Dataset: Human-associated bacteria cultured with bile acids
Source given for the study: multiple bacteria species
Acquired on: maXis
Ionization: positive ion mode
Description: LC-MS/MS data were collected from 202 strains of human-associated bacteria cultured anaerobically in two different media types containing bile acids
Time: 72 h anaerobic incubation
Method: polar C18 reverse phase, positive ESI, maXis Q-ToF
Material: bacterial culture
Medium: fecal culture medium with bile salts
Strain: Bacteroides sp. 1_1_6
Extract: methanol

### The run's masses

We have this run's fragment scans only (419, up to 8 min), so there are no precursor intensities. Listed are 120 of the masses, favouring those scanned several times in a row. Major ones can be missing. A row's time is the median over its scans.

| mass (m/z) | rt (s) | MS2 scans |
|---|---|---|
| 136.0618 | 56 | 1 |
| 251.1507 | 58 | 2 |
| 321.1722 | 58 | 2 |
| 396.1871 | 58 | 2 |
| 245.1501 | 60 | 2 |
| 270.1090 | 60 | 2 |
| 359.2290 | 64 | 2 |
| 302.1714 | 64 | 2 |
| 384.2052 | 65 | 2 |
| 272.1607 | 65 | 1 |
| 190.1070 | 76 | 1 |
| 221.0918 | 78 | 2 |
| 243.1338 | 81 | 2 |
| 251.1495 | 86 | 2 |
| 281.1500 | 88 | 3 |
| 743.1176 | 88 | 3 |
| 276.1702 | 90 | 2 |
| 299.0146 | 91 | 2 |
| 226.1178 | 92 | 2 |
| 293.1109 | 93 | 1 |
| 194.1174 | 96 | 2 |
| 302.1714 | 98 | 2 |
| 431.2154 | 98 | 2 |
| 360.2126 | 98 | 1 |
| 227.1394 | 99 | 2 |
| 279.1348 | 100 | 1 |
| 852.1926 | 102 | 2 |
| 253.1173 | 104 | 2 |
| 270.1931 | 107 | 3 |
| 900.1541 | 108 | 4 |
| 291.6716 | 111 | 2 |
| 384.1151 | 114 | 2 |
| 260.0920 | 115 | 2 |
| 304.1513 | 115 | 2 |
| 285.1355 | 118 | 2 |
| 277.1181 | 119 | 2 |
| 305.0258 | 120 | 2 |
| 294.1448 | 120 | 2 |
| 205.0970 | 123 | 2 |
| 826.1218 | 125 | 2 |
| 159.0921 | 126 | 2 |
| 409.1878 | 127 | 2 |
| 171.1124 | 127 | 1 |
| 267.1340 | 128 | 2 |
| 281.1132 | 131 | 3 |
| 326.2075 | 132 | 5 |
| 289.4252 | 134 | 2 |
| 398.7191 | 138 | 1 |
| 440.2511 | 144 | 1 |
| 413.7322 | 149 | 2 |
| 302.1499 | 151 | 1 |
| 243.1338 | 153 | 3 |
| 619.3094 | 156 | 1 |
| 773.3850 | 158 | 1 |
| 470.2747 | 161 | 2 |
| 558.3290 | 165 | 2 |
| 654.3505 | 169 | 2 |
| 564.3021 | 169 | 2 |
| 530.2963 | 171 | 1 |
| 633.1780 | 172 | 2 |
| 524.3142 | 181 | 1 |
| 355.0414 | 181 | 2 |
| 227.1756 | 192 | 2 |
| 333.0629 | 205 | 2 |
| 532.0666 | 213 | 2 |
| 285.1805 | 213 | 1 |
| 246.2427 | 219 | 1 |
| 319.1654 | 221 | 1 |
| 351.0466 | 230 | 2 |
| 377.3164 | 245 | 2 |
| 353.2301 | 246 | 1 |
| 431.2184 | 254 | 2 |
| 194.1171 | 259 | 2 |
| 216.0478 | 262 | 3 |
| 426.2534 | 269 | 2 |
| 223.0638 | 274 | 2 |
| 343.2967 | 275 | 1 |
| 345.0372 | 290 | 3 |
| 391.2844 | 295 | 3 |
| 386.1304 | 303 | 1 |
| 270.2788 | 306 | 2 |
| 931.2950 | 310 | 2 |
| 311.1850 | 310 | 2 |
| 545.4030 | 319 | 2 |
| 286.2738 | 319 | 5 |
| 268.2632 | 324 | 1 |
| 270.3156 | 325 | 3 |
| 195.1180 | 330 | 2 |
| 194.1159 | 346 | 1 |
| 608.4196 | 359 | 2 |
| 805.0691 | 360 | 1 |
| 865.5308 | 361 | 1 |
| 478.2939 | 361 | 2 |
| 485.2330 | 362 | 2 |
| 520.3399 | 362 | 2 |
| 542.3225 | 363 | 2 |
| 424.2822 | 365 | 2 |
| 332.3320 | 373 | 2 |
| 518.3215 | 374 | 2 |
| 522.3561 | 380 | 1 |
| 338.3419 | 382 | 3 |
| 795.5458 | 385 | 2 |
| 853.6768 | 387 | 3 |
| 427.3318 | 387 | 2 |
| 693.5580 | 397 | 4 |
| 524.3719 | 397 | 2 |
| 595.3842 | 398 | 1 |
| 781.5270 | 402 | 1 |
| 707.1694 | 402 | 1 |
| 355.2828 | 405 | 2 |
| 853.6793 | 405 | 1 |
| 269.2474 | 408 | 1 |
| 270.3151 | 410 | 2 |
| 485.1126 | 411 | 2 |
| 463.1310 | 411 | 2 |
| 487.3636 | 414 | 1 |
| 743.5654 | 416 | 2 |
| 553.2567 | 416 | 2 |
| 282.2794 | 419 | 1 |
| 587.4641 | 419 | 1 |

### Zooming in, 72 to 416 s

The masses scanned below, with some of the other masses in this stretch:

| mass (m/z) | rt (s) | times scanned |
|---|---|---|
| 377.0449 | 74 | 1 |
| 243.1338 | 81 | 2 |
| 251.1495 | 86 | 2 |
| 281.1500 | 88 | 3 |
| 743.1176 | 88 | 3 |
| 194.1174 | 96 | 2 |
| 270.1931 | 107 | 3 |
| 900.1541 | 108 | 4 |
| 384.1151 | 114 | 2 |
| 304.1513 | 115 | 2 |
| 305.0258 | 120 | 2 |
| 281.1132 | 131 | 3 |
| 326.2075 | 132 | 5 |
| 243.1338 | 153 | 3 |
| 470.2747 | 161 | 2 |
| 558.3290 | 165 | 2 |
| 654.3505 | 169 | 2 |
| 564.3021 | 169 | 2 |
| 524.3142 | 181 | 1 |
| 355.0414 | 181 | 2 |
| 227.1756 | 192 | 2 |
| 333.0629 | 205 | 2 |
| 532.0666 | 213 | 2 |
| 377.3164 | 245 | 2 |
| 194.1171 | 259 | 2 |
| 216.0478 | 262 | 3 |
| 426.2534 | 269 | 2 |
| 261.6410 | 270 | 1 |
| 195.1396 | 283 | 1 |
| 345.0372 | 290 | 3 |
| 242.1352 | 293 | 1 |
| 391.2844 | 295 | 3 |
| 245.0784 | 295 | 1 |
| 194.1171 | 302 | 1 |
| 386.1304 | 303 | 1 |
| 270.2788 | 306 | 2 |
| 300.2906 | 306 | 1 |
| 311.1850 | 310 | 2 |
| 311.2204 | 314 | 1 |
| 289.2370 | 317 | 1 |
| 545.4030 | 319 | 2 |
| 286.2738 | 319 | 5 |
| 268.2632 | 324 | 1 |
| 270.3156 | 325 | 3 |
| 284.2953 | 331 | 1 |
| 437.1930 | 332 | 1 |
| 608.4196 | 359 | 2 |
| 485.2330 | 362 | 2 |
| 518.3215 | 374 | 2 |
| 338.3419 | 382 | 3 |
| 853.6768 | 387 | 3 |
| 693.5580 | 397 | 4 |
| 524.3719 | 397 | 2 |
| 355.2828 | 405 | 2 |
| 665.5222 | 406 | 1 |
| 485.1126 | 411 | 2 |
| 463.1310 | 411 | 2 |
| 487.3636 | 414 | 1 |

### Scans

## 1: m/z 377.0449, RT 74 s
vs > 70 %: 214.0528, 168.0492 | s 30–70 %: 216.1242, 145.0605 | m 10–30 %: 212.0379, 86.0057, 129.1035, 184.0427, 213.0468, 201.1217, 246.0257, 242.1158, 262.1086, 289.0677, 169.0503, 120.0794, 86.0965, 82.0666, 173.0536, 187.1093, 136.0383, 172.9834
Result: Fragments with one fitting formula: 145.0605 C5H9N2O3+, 86.0965 C5H12N+. Often a marker: 86.0965 (leucine or isoleucine immonium); isomers are possible.

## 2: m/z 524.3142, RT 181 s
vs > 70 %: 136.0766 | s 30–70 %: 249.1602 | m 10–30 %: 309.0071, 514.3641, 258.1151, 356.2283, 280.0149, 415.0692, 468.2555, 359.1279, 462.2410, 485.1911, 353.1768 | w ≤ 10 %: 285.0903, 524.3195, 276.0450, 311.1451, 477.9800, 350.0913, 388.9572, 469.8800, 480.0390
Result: Fragments with one fitting formula: 136.0766 C8H10NO+. Often a marker: 136.0766 (tyrosine immonium); isomers are possible.

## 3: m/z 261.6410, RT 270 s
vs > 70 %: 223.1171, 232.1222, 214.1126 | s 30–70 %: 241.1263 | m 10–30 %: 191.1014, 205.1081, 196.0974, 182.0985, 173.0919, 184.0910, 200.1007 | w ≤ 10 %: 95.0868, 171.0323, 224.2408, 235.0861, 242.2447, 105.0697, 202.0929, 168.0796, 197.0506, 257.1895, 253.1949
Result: Unknown.

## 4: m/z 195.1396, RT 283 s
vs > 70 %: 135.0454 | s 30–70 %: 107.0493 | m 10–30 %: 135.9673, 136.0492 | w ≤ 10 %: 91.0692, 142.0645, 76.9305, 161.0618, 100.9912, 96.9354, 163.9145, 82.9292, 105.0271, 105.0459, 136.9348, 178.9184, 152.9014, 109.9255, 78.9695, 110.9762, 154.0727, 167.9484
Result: Fragments with one fitting formula: 107.0493 C7H7O+.

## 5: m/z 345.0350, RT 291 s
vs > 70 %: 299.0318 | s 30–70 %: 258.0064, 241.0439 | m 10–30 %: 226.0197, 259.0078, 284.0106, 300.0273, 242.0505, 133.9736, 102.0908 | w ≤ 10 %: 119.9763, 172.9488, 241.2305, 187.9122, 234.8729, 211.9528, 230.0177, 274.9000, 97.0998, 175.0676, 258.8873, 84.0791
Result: Ion formula probably C16H13N2O3S2+. A better scan would help confirm this.
Peaks:
- 299.0318 = C15H11N2OS2+ (CH2O2 lost)
- 242.0505 = C13H10N2OS+•
- 241.0439 = C13H9N2OS+
- 133.9736 = C3H4NOS2+

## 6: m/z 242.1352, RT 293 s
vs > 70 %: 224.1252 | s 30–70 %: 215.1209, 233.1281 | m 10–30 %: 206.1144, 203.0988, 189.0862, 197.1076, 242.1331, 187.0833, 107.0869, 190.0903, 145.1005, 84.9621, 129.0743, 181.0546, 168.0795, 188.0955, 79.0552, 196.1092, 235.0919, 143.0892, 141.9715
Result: Neutral losses: H2O to 224.1252, 2 H2O to 206.1144.

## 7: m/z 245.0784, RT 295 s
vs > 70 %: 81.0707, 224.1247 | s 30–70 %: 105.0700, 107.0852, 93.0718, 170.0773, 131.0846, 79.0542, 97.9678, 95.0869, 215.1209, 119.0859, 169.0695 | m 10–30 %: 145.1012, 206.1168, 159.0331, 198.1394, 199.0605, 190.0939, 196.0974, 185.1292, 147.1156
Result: Ion formula probably C12H14NaO4+. A better scan would help confirm this. Some main peaks are unassigned, so the spectrum may be mixed.

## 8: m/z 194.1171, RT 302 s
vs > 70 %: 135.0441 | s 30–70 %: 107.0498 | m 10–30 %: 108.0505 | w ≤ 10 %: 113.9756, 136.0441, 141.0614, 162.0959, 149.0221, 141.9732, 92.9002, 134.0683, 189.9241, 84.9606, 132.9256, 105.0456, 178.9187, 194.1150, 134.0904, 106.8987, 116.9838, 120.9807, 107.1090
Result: Ion formula probably C11H16NO2+. A better scan would help confirm this.
Peaks:
- 135.0441 = C8H7O2+ (C3H9N lost)
- 107.0498 = C7H7O+ (C4H9NO lost)

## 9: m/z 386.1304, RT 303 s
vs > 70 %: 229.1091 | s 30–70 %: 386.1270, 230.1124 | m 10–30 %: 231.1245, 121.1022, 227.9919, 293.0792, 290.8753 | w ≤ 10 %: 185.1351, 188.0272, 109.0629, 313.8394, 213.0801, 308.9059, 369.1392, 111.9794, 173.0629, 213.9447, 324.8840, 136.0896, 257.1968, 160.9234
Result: Ion formula probably C18H20N5O3S+. A better scan would help confirm this.
Peaks:
- 386.1270 = precursor
- 293.0792 = C16H11N3O3+•
- 231.1245 = C12H15N4O+
- 229.1091 = C12H13N4O+
- 213.0801 = C8H13N4OS+
- 188.0272 = C9H6N3S+
- 173.0629 = C8H13O2S+

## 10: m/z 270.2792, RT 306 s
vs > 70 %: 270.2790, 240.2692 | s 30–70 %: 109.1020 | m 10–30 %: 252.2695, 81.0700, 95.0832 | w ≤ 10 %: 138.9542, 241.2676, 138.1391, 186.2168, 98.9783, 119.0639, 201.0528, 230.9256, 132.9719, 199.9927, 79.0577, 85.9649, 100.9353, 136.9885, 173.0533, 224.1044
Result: Likely formula C17H35NO ([M+H]+, ion C17H36NO+).
Peaks:
- 270.2790 = precursor
- 252.2695 = C17H34N+ (H2O lost)
- 240.2692 = C16H34N+ (CH2O lost)
- 109.1020 = C8H13+
- 81.0700 = C6H9+

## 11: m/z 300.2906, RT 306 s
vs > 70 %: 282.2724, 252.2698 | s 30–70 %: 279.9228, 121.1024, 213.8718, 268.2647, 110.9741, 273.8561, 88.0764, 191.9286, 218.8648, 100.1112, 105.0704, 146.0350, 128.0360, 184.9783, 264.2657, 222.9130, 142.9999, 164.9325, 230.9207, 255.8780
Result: Ion formula probably C18H38NO2+. Some main peaks are unassigned, so the spectrum may be mixed.

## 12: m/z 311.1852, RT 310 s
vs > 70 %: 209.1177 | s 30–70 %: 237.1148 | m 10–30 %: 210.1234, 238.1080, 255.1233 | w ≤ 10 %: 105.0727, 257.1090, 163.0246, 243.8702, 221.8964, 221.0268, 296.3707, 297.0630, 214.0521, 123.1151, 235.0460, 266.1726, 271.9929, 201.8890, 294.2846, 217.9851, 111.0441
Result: Ion formula probably C17H27O5+.
Peaks:
- 255.1233 = C13H19O5+ (C4H8 lost)
- 209.1177 = C12H17O3+
- 111.0441 = C6H7O2+

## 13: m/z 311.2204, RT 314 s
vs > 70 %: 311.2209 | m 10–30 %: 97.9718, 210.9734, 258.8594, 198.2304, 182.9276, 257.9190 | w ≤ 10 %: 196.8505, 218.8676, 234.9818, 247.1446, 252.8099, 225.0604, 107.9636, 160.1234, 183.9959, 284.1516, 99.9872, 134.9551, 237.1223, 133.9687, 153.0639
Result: Ion formula probably C16H32NaO4+. This ion alone may not settle the call.

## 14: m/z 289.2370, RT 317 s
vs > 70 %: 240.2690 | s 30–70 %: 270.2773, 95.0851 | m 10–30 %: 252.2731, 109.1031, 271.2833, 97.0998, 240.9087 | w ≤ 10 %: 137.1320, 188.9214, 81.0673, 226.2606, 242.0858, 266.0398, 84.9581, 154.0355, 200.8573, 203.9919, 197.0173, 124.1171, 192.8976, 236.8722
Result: Ion formula probably C16H33O4+. Some main peaks are unassigned, so the spectrum may be mixed.

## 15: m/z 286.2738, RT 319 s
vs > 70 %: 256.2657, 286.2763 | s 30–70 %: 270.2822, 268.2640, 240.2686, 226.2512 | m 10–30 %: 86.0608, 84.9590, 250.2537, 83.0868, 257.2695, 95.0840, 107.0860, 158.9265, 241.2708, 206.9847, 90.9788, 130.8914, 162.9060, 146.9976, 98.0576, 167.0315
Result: Neutral losses: H2O to 268.2640, 2 H2O to 250.2537, CH2O2 to 240.2686. Fragments with one fitting formula: 86.0608 C4H8NO+.

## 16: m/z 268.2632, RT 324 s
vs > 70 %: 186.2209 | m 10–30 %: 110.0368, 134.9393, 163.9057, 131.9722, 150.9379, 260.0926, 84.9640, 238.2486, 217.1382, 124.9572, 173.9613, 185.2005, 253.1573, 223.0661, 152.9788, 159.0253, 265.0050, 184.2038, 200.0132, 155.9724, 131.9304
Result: Ion formula probably C17H34NO+. Some main peaks are unassigned, so the spectrum may be mixed.

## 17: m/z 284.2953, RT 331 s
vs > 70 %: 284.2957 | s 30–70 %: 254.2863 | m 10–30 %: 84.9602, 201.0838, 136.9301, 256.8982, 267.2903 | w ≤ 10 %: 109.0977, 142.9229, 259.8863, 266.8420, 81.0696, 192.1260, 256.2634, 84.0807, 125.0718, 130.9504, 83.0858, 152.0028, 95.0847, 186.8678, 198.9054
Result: The ion is C18H38NO+.

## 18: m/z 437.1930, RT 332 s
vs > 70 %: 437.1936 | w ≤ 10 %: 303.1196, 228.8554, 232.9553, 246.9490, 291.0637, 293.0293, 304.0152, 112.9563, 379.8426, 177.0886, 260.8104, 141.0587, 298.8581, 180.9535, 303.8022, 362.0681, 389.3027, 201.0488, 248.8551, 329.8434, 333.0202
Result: Ion formula probably C24H30NaO6+. A better scan would help confirm this.

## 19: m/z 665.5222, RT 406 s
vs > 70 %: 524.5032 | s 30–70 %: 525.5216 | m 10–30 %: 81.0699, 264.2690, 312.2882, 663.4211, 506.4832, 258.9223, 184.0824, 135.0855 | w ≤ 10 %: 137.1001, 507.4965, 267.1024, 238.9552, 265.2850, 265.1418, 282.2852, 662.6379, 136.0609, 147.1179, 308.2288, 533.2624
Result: Ion formula probably C35H74N2O7P+.
Peaks:
- 525.5216 = C34H69O3+
- 524.5032 = C33H66NO3+
- 312.2882 = C19H38NO2+
- 265.1418 = C15H21O4+
- 264.2690 = C18H34N+
- 136.0609 = C4H10NO4+
- 81.0699 = C6H9+

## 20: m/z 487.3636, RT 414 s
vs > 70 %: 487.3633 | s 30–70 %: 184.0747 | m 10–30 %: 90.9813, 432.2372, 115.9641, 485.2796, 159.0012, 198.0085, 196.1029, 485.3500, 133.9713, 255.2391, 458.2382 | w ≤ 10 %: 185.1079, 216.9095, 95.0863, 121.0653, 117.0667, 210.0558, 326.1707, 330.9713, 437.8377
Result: Fragments with one fitting formula: 121.0653 C8H9O+, 95.0863 C7H11+.

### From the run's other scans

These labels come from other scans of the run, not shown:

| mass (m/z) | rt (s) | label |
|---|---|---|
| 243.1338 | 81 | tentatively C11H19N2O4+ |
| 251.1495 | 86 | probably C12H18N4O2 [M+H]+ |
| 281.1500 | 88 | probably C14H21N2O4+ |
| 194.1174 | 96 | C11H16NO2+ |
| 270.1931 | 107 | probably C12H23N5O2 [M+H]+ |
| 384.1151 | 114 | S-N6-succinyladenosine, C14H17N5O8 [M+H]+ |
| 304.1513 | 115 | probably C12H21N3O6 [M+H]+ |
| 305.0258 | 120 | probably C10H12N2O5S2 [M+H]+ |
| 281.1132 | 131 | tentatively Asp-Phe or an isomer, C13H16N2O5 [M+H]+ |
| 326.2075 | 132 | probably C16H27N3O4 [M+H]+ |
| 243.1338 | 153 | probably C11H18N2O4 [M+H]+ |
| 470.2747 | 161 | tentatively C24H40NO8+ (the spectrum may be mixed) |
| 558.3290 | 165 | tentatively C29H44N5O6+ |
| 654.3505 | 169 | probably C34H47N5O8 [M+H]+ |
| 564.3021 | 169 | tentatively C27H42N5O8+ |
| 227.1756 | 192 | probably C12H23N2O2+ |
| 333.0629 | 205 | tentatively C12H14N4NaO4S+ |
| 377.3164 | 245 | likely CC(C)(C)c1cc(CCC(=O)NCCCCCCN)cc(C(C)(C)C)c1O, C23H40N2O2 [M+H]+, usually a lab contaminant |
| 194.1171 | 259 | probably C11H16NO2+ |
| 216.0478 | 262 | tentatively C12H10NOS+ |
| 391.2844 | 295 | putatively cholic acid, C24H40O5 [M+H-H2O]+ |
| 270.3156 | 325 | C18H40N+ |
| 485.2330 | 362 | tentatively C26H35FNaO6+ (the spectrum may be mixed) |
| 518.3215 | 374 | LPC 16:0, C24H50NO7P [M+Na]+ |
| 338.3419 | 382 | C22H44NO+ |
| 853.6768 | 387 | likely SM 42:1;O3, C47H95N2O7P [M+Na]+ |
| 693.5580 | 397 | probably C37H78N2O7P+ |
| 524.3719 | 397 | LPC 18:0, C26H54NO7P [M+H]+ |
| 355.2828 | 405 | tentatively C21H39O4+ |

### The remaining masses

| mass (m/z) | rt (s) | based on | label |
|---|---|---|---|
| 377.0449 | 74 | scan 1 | unknown |
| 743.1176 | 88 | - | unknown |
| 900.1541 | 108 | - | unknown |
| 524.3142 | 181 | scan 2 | unknown |
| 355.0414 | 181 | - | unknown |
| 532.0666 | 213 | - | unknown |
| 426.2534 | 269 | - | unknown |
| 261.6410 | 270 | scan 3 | unknown |
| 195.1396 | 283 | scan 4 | unknown |
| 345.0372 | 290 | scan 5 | tentatively C16H13N2O3S2+ |
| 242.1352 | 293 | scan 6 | unknown |
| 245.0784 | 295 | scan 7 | tentatively C12H14NaO4+ (the spectrum may be mixed) |
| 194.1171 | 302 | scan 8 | tentatively C11H16NO2+ |
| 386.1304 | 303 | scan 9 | tentatively C18H20N5O3S+ |
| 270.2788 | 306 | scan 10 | probably C17H35NO [M+H]+ |
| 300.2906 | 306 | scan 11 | tentatively C18H38NO2+ (the spectrum may be mixed) |
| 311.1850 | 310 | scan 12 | tentatively C17H27O5+ |
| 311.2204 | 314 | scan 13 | tentatively C16H32NaO4+ |
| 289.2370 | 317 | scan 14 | tentatively C16H33O4+ (the spectrum may be mixed) |
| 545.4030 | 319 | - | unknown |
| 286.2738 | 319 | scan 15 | unknown |
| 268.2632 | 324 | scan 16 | tentatively C17H34NO+ (the spectrum may be mixed) |
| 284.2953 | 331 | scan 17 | probably C18H38NO+ |
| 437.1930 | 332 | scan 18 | tentatively C24H30NaO6+ |
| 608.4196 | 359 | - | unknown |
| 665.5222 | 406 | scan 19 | tentatively C35H74N2O7P+ |
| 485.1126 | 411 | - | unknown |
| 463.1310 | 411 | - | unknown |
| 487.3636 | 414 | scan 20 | unknown |